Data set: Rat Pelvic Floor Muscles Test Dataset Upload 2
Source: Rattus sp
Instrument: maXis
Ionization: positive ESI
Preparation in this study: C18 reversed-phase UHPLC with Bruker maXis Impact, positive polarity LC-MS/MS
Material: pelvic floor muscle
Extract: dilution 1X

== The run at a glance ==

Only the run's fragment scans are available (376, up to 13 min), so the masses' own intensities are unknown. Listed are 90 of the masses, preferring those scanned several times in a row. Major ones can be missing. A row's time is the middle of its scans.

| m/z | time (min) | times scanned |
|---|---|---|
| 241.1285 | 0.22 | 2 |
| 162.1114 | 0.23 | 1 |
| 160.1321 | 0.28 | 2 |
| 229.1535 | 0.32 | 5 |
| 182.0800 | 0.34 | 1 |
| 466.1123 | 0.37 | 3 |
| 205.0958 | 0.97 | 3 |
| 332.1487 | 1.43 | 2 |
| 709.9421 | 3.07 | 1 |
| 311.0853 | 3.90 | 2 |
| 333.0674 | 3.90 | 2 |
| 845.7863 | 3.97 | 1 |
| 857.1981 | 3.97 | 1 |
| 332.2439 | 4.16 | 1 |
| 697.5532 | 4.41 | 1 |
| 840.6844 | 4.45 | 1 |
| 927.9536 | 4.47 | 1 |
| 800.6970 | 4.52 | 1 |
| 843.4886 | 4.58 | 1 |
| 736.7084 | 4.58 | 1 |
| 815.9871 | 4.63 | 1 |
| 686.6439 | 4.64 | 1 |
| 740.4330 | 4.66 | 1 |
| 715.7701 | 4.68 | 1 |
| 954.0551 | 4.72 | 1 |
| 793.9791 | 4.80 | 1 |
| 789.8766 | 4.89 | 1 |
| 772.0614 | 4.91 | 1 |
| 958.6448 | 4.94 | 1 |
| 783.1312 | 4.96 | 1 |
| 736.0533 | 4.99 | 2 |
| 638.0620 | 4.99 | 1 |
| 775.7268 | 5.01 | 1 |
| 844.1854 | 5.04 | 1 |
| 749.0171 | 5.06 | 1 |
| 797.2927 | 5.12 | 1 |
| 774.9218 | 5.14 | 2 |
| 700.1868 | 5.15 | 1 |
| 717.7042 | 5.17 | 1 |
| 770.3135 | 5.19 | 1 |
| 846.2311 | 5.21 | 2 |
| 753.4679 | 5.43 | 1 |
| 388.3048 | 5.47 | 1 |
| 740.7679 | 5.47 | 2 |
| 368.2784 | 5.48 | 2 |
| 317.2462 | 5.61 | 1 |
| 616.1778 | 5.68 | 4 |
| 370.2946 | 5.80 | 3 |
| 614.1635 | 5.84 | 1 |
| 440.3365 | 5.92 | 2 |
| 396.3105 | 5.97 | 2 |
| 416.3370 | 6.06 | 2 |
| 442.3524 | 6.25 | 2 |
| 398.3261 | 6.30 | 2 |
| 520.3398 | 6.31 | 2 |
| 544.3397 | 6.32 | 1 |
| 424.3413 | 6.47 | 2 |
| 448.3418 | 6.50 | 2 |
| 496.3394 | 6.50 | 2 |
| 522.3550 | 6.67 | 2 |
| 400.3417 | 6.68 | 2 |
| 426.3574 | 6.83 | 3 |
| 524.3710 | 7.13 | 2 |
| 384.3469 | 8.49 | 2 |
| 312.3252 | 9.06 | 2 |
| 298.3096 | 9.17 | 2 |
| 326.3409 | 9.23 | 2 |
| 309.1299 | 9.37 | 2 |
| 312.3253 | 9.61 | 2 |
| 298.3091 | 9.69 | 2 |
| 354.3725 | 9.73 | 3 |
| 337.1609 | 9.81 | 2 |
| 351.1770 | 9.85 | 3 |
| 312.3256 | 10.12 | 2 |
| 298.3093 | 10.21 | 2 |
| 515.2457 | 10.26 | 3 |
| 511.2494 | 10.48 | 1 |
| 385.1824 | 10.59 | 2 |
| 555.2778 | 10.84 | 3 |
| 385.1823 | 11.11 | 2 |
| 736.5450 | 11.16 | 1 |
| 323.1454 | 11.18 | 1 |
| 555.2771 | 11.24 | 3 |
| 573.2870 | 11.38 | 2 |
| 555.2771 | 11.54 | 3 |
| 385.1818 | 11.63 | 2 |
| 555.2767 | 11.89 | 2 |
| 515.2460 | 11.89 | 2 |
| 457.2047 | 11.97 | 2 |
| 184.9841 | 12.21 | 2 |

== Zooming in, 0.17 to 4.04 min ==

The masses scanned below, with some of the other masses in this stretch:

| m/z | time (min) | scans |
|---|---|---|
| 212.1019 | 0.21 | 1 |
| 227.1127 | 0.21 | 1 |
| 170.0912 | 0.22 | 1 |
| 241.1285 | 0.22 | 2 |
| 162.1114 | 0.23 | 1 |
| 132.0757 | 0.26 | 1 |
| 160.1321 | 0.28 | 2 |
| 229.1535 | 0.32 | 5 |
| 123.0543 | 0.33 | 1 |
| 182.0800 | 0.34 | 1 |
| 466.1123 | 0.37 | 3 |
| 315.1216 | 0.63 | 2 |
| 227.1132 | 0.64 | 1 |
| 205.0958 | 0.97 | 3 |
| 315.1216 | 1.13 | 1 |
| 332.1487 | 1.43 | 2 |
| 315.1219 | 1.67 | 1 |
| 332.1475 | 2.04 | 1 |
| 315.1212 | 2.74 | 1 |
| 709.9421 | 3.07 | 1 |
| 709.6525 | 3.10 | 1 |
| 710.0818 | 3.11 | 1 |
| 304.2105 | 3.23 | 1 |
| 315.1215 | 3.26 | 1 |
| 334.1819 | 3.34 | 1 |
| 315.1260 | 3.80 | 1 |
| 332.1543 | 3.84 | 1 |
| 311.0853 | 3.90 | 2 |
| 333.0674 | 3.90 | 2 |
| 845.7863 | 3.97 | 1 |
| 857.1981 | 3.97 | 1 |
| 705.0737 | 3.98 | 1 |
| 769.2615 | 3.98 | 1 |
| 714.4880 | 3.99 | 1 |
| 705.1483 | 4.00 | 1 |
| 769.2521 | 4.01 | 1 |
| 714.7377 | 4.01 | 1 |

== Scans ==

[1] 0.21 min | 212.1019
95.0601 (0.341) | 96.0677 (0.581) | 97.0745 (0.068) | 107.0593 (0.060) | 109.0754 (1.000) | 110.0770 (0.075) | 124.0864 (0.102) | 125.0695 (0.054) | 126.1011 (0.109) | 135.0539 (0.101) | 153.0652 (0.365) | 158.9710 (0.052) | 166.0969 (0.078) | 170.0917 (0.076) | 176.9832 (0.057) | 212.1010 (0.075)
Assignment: Likely N-Acetyl-3-methylhistidine, CC(=O)NC(Cc1cncn1C)C(=O)O (C9H13N3O3, [M+H]+). Likely class: Carboxylic acids and derivatives.
Candidates for C9H13N3O3 [M+H]+, with the chance of each:
N-Acetyl-3-methylhistidine, CC(=O)NC(Cc1cncn1C)C(=O)O, p=0.78
N-Acetyl-1-methyl-histidine, CC(=O)NC(Cc1cn(C)cn1)C(=O)O, p=0.03
something else, p=0.19
Peak formulas, by exact mass:
m/z 95.0601 C5H7N2+ (piece *Cc1cncn1C)
m/z 97.0745 C5H9N2+ (piece *Cc1cncn1C)
m/z 107.0593 C6H7N2+
m/z 109.0754 C6H9N2+
m/z 124.0864 C6H10N3+
m/z 125.0695 C6H9N2O+
m/z 126.1011 C6H12N3+
m/z 135.0539 C7H7N2O+
m/z 153.0652 C7H9N2O2+ (piece *C(Cc1cncn1C)C(=O)O)
m/z 166.0969 C8H12N3O+
m/z 170.0917 C7H12N3O2+
m/z 212.1010 precursor

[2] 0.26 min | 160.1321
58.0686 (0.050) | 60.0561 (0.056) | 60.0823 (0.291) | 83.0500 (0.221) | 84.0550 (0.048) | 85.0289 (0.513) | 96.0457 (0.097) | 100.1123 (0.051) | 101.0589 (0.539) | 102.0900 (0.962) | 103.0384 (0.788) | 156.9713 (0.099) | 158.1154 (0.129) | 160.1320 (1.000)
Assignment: Ion formula C8H18NO2+; adduct and structure open. A better scan would help confirm this.

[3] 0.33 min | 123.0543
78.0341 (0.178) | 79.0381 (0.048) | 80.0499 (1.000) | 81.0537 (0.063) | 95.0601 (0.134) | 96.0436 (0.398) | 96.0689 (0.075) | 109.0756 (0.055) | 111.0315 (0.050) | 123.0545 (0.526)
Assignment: Likely Nicotinamide, NC(=O)c1cccnc1 (C6H6N2O, [M+H]+). Likely class: Pyridines and derivatives.
Candidates for C6H6N2O [M+H]+, with the chance of each:
Nicotinamide, NC(=O)c1cccnc1, p=0.90
something else, p=0.10
Peak formulas, by exact mass:
m/z 78.0341 C5H4N+
m/z 80.0499 C5H6N+
m/z 95.0601 C5H7N2+
m/z 96.0436 C5H6NO+
m/z 123.0545 precursor

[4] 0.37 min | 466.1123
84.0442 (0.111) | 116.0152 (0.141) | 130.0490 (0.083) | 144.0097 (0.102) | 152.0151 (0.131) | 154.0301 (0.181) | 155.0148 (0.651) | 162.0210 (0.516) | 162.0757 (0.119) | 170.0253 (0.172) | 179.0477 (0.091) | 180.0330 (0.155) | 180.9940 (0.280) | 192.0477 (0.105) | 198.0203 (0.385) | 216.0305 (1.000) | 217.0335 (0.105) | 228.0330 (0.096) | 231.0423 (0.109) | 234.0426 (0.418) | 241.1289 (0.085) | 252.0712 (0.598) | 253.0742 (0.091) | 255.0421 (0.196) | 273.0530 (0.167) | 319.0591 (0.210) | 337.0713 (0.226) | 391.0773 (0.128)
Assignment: Ion C16H24N3O11S+, likely [M+H]+ of C16H23N3O11S; structure open. Likely class: Carboxylic acids and derivatives.
Peak formulas, by exact mass:
m/z 84.0442 C4H6NO+
m/z 116.0152 C4H6NOS+
m/z 130.0490 C5H8NO3+
m/z 144.0097 C5H6NO2S+
m/z 152.0151 C7H6NOS+
m/z 154.0301 C7H8NOS+
m/z 155.0148 C7H7O2S+
m/z 162.0210 C5H8NO3S+
m/z 162.0757 C6H12NO4+
m/z 170.0253 C7H8NO2S+
m/z 180.0330 C8H8N2OS+•
m/z 180.9940 C8H5O3S+
m/z 198.0203 C8H8NO3S+
m/z 216.0305 C8H10NO4S+
m/z 228.0330 C5H10NO9+
m/z 255.0421 C10H11N2O4S+
m/z 319.0591 C11H15N2O7S+
m/z 391.0773 C14H19N2O9S+

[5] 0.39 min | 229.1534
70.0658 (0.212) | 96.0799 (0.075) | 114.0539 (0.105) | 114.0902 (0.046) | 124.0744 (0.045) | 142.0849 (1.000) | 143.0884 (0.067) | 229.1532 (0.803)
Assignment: [M]+ of C11H21N2O3; best candidate, uncertain: Tmap, CC(C(=O)N1CCCC1C(=O)[O-])[N+](C)(C)C.
Candidates, with the chance of each:
Tmap, CC(C(=O)N1CCCC1C(=O)[O-])[N+](C)(C)C as [M]+, p=0.69
C[N+](C)(C)CCC(=O)N1CCCC1C(=O)O as [M]+ (in silico), p=0.03
something else, p=0.28
Peak formulas, by exact mass:
m/z 96.0799 C6H10N+
m/z 114.0539 C5H8NO2+
m/z 114.0902 C6H12NO+
m/z 124.0744 C7H10NO+
m/z 142.0849 C7H12NO2+
m/z 229.1532 precursor

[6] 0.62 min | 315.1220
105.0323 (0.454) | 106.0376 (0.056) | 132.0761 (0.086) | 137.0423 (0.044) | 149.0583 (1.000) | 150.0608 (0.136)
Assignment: Likely Diethylene glycol dibenzoate, O=C(OCCOCCOC(=O)c1ccccc1)c1ccccc1 (C18H18O5, [M+H]+).
Candidates for C18H18O5 [M+H]+, with the chance of each:
Diethylene glycol dibenzoate, O=C(OCCOCCOC(=O)c1ccccc1)c1ccccc1, p=0.71
something else, p=0.29
Peak formulas, by exact mass:
m/z 105.0323 C7H5O+ benzoyl
m/z 149.0583 C9H9O2+ (piece *CCOC(=O)c1ccccc1)

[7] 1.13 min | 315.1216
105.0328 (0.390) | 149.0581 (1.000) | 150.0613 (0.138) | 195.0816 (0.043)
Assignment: Likely Diethylene glycol dibenzoate, O=C(OCCOCCOC(=O)c1ccccc1)c1ccccc1 (C18H18O5, [M+H]+).
Candidates for C18H18O5 [M+H]+, with the chance of each:
Diethylene glycol dibenzoate, O=C(OCCOCCOC(=O)c1ccccc1)c1ccccc1, p=0.72
something else, p=0.28
Peak formulas, by exact mass:
m/z 105.0328 C7H5O+ benzoyl
m/z 149.0581 C9H9O2+ (piece *CCOC(=O)c1ccccc1)

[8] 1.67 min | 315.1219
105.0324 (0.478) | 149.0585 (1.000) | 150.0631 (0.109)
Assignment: Likely Diethylene glycol dibenzoate, O=C(OCCOCCOC(=O)c1ccccc1)c1ccccc1 (C18H18O5, [M+H]+).
Candidates for C18H18O5 [M+H]+, with the chance of each:
Diethylene glycol dibenzoate, O=C(OCCOCCOC(=O)c1ccccc1)c1ccccc1, p=0.71
something else, p=0.29
Peak formulas, by exact mass:
m/z 105.0324 C7H5O+ benzoyl
m/z 149.0585 C9H9O2+ (piece *CCOC(=O)c1ccccc1)

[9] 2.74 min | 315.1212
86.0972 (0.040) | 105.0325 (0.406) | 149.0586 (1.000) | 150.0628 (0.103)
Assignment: Likely Diethylene glycol dibenzoate, O=C(OCCOCCOC(=O)c1ccccc1)c1ccccc1 (C18H18O5, [M+H]+).
Candidates for C18H18O5 [M+H]+, with the chance of each:
Diethylene glycol dibenzoate, O=C(OCCOCCOC(=O)c1ccccc1)c1ccccc1, p=0.72
something else, p=0.28
Peak formulas, by exact mass:
m/z 105.0325 C7H5O+ benzoyl
m/z 149.0586 C9H9O2+ (piece *CCOC(=O)c1ccccc1)

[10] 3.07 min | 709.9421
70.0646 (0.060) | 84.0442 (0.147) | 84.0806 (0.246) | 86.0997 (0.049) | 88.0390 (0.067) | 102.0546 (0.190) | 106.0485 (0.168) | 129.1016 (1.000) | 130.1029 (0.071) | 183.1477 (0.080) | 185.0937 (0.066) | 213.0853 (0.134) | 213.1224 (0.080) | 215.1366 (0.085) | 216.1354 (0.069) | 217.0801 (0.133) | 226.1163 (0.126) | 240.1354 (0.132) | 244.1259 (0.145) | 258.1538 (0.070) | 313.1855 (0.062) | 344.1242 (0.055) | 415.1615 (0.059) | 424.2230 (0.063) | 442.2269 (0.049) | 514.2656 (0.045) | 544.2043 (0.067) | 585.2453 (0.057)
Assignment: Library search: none. No confident formula. Low-mass fragments fit 106.0485 C3H8NO3+, 102.0546 C4H8NO2+, 88.0390 C3H6NO2+, 84.0806 C5H10N+, 84.0442 C4H6NO+, 70.0646 C4H8N+. Often a marker: 84.0806 (lysine or pipecolate immonium); isomers are possible.

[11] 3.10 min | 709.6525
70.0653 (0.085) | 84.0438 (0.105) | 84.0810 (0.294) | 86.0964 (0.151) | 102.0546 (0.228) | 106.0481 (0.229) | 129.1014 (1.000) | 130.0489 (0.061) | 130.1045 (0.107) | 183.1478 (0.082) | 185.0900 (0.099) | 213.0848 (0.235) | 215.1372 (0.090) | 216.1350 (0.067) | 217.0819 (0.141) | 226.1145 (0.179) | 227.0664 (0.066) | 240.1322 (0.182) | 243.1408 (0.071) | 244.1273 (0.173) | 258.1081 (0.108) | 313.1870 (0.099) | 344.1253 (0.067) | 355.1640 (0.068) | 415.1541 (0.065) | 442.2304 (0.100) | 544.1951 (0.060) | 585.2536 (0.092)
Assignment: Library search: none. No confident formula. Low-mass fragments fit 130.0489 C5H8NO3+, 102.0546 C4H8NO2+, 86.0964 C5H12N+, 84.0810 C5H10N+, 84.0438 C4H6NO+, 70.0653 C4H8N+. Often a marker: 86.0964 (leucine or isoleucine immonium), 84.0810 (lysine or pipecolate immonium); isomers are possible.

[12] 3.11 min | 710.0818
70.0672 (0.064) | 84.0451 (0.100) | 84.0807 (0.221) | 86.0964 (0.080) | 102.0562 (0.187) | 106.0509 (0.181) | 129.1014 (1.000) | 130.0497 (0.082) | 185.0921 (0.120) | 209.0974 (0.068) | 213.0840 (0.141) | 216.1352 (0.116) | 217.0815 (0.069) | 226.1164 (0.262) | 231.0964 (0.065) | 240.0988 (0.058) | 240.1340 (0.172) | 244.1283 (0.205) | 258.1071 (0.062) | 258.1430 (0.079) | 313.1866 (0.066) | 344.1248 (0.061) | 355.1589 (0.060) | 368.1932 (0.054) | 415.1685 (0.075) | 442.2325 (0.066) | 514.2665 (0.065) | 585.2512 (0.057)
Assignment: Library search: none. No confident formula. Low-mass fragments fit 130.0497 C5H8NO3+, 86.0964 C5H12N+, 84.0807 C5H10N+. Often a marker: 84.0807 (lysine or pipecolate immonium); isomers are possible.

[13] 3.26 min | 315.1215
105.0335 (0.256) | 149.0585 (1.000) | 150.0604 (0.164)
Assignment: Likely Diethylene glycol dibenzoate, O=C(OCCOCCOC(=O)c1ccccc1)c1ccccc1 (C18H18O5, [M+H]+).
Candidates for C18H18O5 [M+H]+, with the chance of each:
Diethylene glycol dibenzoate, O=C(OCCOCCOC(=O)c1ccccc1)c1ccccc1, p=0.72
something else, p=0.28
Peak formulas, by exact mass:
m/z 105.0335 C7H5O+ benzoyl
m/z 149.0585 C9H9O2+ (piece *CCOC(=O)c1ccccc1)

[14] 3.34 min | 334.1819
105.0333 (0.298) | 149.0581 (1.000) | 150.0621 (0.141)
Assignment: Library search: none. Tentative formulas, best first: C19H28NO2S+, score 0.34.

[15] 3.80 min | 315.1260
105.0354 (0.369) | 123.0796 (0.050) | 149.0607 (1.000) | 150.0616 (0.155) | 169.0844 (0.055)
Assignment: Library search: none. Tentative formulas, best first: C16H19N4OS+, score 0.24.

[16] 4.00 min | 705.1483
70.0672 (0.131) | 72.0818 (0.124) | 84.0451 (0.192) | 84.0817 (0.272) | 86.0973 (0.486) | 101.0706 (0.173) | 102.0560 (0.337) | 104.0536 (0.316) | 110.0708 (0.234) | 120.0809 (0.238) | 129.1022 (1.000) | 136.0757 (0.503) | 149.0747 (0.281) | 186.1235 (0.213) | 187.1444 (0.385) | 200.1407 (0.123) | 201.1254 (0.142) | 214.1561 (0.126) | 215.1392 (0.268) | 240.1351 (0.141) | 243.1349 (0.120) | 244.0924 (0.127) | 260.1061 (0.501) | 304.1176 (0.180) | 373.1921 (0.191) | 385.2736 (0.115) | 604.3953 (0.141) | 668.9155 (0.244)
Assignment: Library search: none. No confident formula. Low-mass fragments fit 136.0757 C8H10NO+, 101.0706 C4H9N2O+. Often a marker: 136.0757 (tyrosine immonium); isomers are possible.

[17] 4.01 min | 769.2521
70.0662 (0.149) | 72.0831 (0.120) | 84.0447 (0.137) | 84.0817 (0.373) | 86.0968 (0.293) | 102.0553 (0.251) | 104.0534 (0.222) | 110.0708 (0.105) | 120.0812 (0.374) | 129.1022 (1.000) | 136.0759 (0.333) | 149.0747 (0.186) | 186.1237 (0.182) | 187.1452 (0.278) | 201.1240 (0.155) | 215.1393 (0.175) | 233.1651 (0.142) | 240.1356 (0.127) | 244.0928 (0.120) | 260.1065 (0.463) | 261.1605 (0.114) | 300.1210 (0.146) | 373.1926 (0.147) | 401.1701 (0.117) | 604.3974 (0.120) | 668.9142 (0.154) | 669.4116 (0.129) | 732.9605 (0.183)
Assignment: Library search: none. No confident formula. Low-mass fragments fit 86.0968 C5H12N+, 84.0447 C4H6NO+. Often a marker: 86.0968 (leucine or isoleucine immonium); isomers are possible.

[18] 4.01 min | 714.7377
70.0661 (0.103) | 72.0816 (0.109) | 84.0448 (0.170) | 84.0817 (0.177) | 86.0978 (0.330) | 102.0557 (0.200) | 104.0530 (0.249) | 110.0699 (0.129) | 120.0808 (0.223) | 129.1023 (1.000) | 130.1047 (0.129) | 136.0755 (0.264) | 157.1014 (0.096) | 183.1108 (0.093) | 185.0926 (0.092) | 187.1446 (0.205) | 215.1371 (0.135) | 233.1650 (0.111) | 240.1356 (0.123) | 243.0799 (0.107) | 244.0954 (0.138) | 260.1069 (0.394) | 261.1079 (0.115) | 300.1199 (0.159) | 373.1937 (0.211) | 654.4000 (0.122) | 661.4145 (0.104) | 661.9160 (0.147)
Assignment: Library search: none. No confident formula. Low-mass fragments fit 136.0755 C8H10NO+, 110.0699 C5H8N3+. Often a marker: 136.0755 (tyrosine immonium); isomers are possible.

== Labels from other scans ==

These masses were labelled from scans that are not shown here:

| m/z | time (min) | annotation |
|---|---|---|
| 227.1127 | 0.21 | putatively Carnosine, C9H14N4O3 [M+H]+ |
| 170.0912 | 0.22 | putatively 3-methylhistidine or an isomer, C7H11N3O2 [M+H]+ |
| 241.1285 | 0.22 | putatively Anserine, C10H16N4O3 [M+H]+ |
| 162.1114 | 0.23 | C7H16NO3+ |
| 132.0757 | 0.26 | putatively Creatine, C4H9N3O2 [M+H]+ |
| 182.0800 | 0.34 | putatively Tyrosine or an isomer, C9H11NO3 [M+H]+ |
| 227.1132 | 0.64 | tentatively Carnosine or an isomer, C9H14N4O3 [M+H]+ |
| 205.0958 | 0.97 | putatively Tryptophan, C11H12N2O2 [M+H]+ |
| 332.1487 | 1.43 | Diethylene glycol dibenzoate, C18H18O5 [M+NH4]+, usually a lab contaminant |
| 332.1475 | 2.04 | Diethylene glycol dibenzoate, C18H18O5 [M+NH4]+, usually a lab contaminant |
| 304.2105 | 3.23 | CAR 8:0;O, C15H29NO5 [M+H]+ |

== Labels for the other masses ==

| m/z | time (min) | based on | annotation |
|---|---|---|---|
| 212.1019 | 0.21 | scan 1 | likely N-Acetyl-3-methylhistidine, C9H13N3O3 [M+H]+ |
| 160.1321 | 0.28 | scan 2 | probably C8H18NO2+ |
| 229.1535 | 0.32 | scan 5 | tentatively Tmap, C11H21N2O3 [M]+ |
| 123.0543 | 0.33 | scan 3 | likely Nicotinamide, C6H6N2O [M+H]+ |
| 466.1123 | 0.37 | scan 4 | probably C16H23N3O11S [M+H]+ |
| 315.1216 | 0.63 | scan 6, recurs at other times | likely Diethylene glycol dibenzoate, C18H18O5 [M+H]+, usually a lab contaminant (perhaps background, or a peak's tail) |
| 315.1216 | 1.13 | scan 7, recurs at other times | likely Diethylene glycol dibenzoate, C18H18O5 [M+H]+, usually a lab contaminant (perhaps background, or a peak's tail) |
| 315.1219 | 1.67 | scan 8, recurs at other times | likely Diethylene glycol dibenzoate, C18H18O5 [M+H]+, usually a lab contaminant (perhaps background, or a peak's tail) |
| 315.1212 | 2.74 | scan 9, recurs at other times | likely Diethylene glycol dibenzoate, C18H18O5 [M+H]+, usually a lab contaminant (perhaps background, or a peak's tail) |
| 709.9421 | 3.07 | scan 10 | unknown |
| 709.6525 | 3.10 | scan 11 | unknown |
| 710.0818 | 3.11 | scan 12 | unknown |
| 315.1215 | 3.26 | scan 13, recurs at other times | likely Diethylene glycol dibenzoate, C18H18O5 [M+H]+, usually a lab contaminant (perhaps background, or a peak's tail) |
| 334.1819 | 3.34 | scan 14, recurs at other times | unknown (perhaps background, or a peak's tail) |
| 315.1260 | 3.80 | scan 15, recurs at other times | unknown (perhaps background, or a peak's tail) |
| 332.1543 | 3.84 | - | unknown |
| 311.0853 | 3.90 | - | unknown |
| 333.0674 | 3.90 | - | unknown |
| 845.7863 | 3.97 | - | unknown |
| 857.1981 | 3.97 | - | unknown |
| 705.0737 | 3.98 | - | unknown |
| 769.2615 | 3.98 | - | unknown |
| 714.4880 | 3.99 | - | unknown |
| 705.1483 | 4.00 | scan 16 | unknown |
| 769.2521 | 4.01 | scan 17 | unknown |
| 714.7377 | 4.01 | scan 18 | unknown |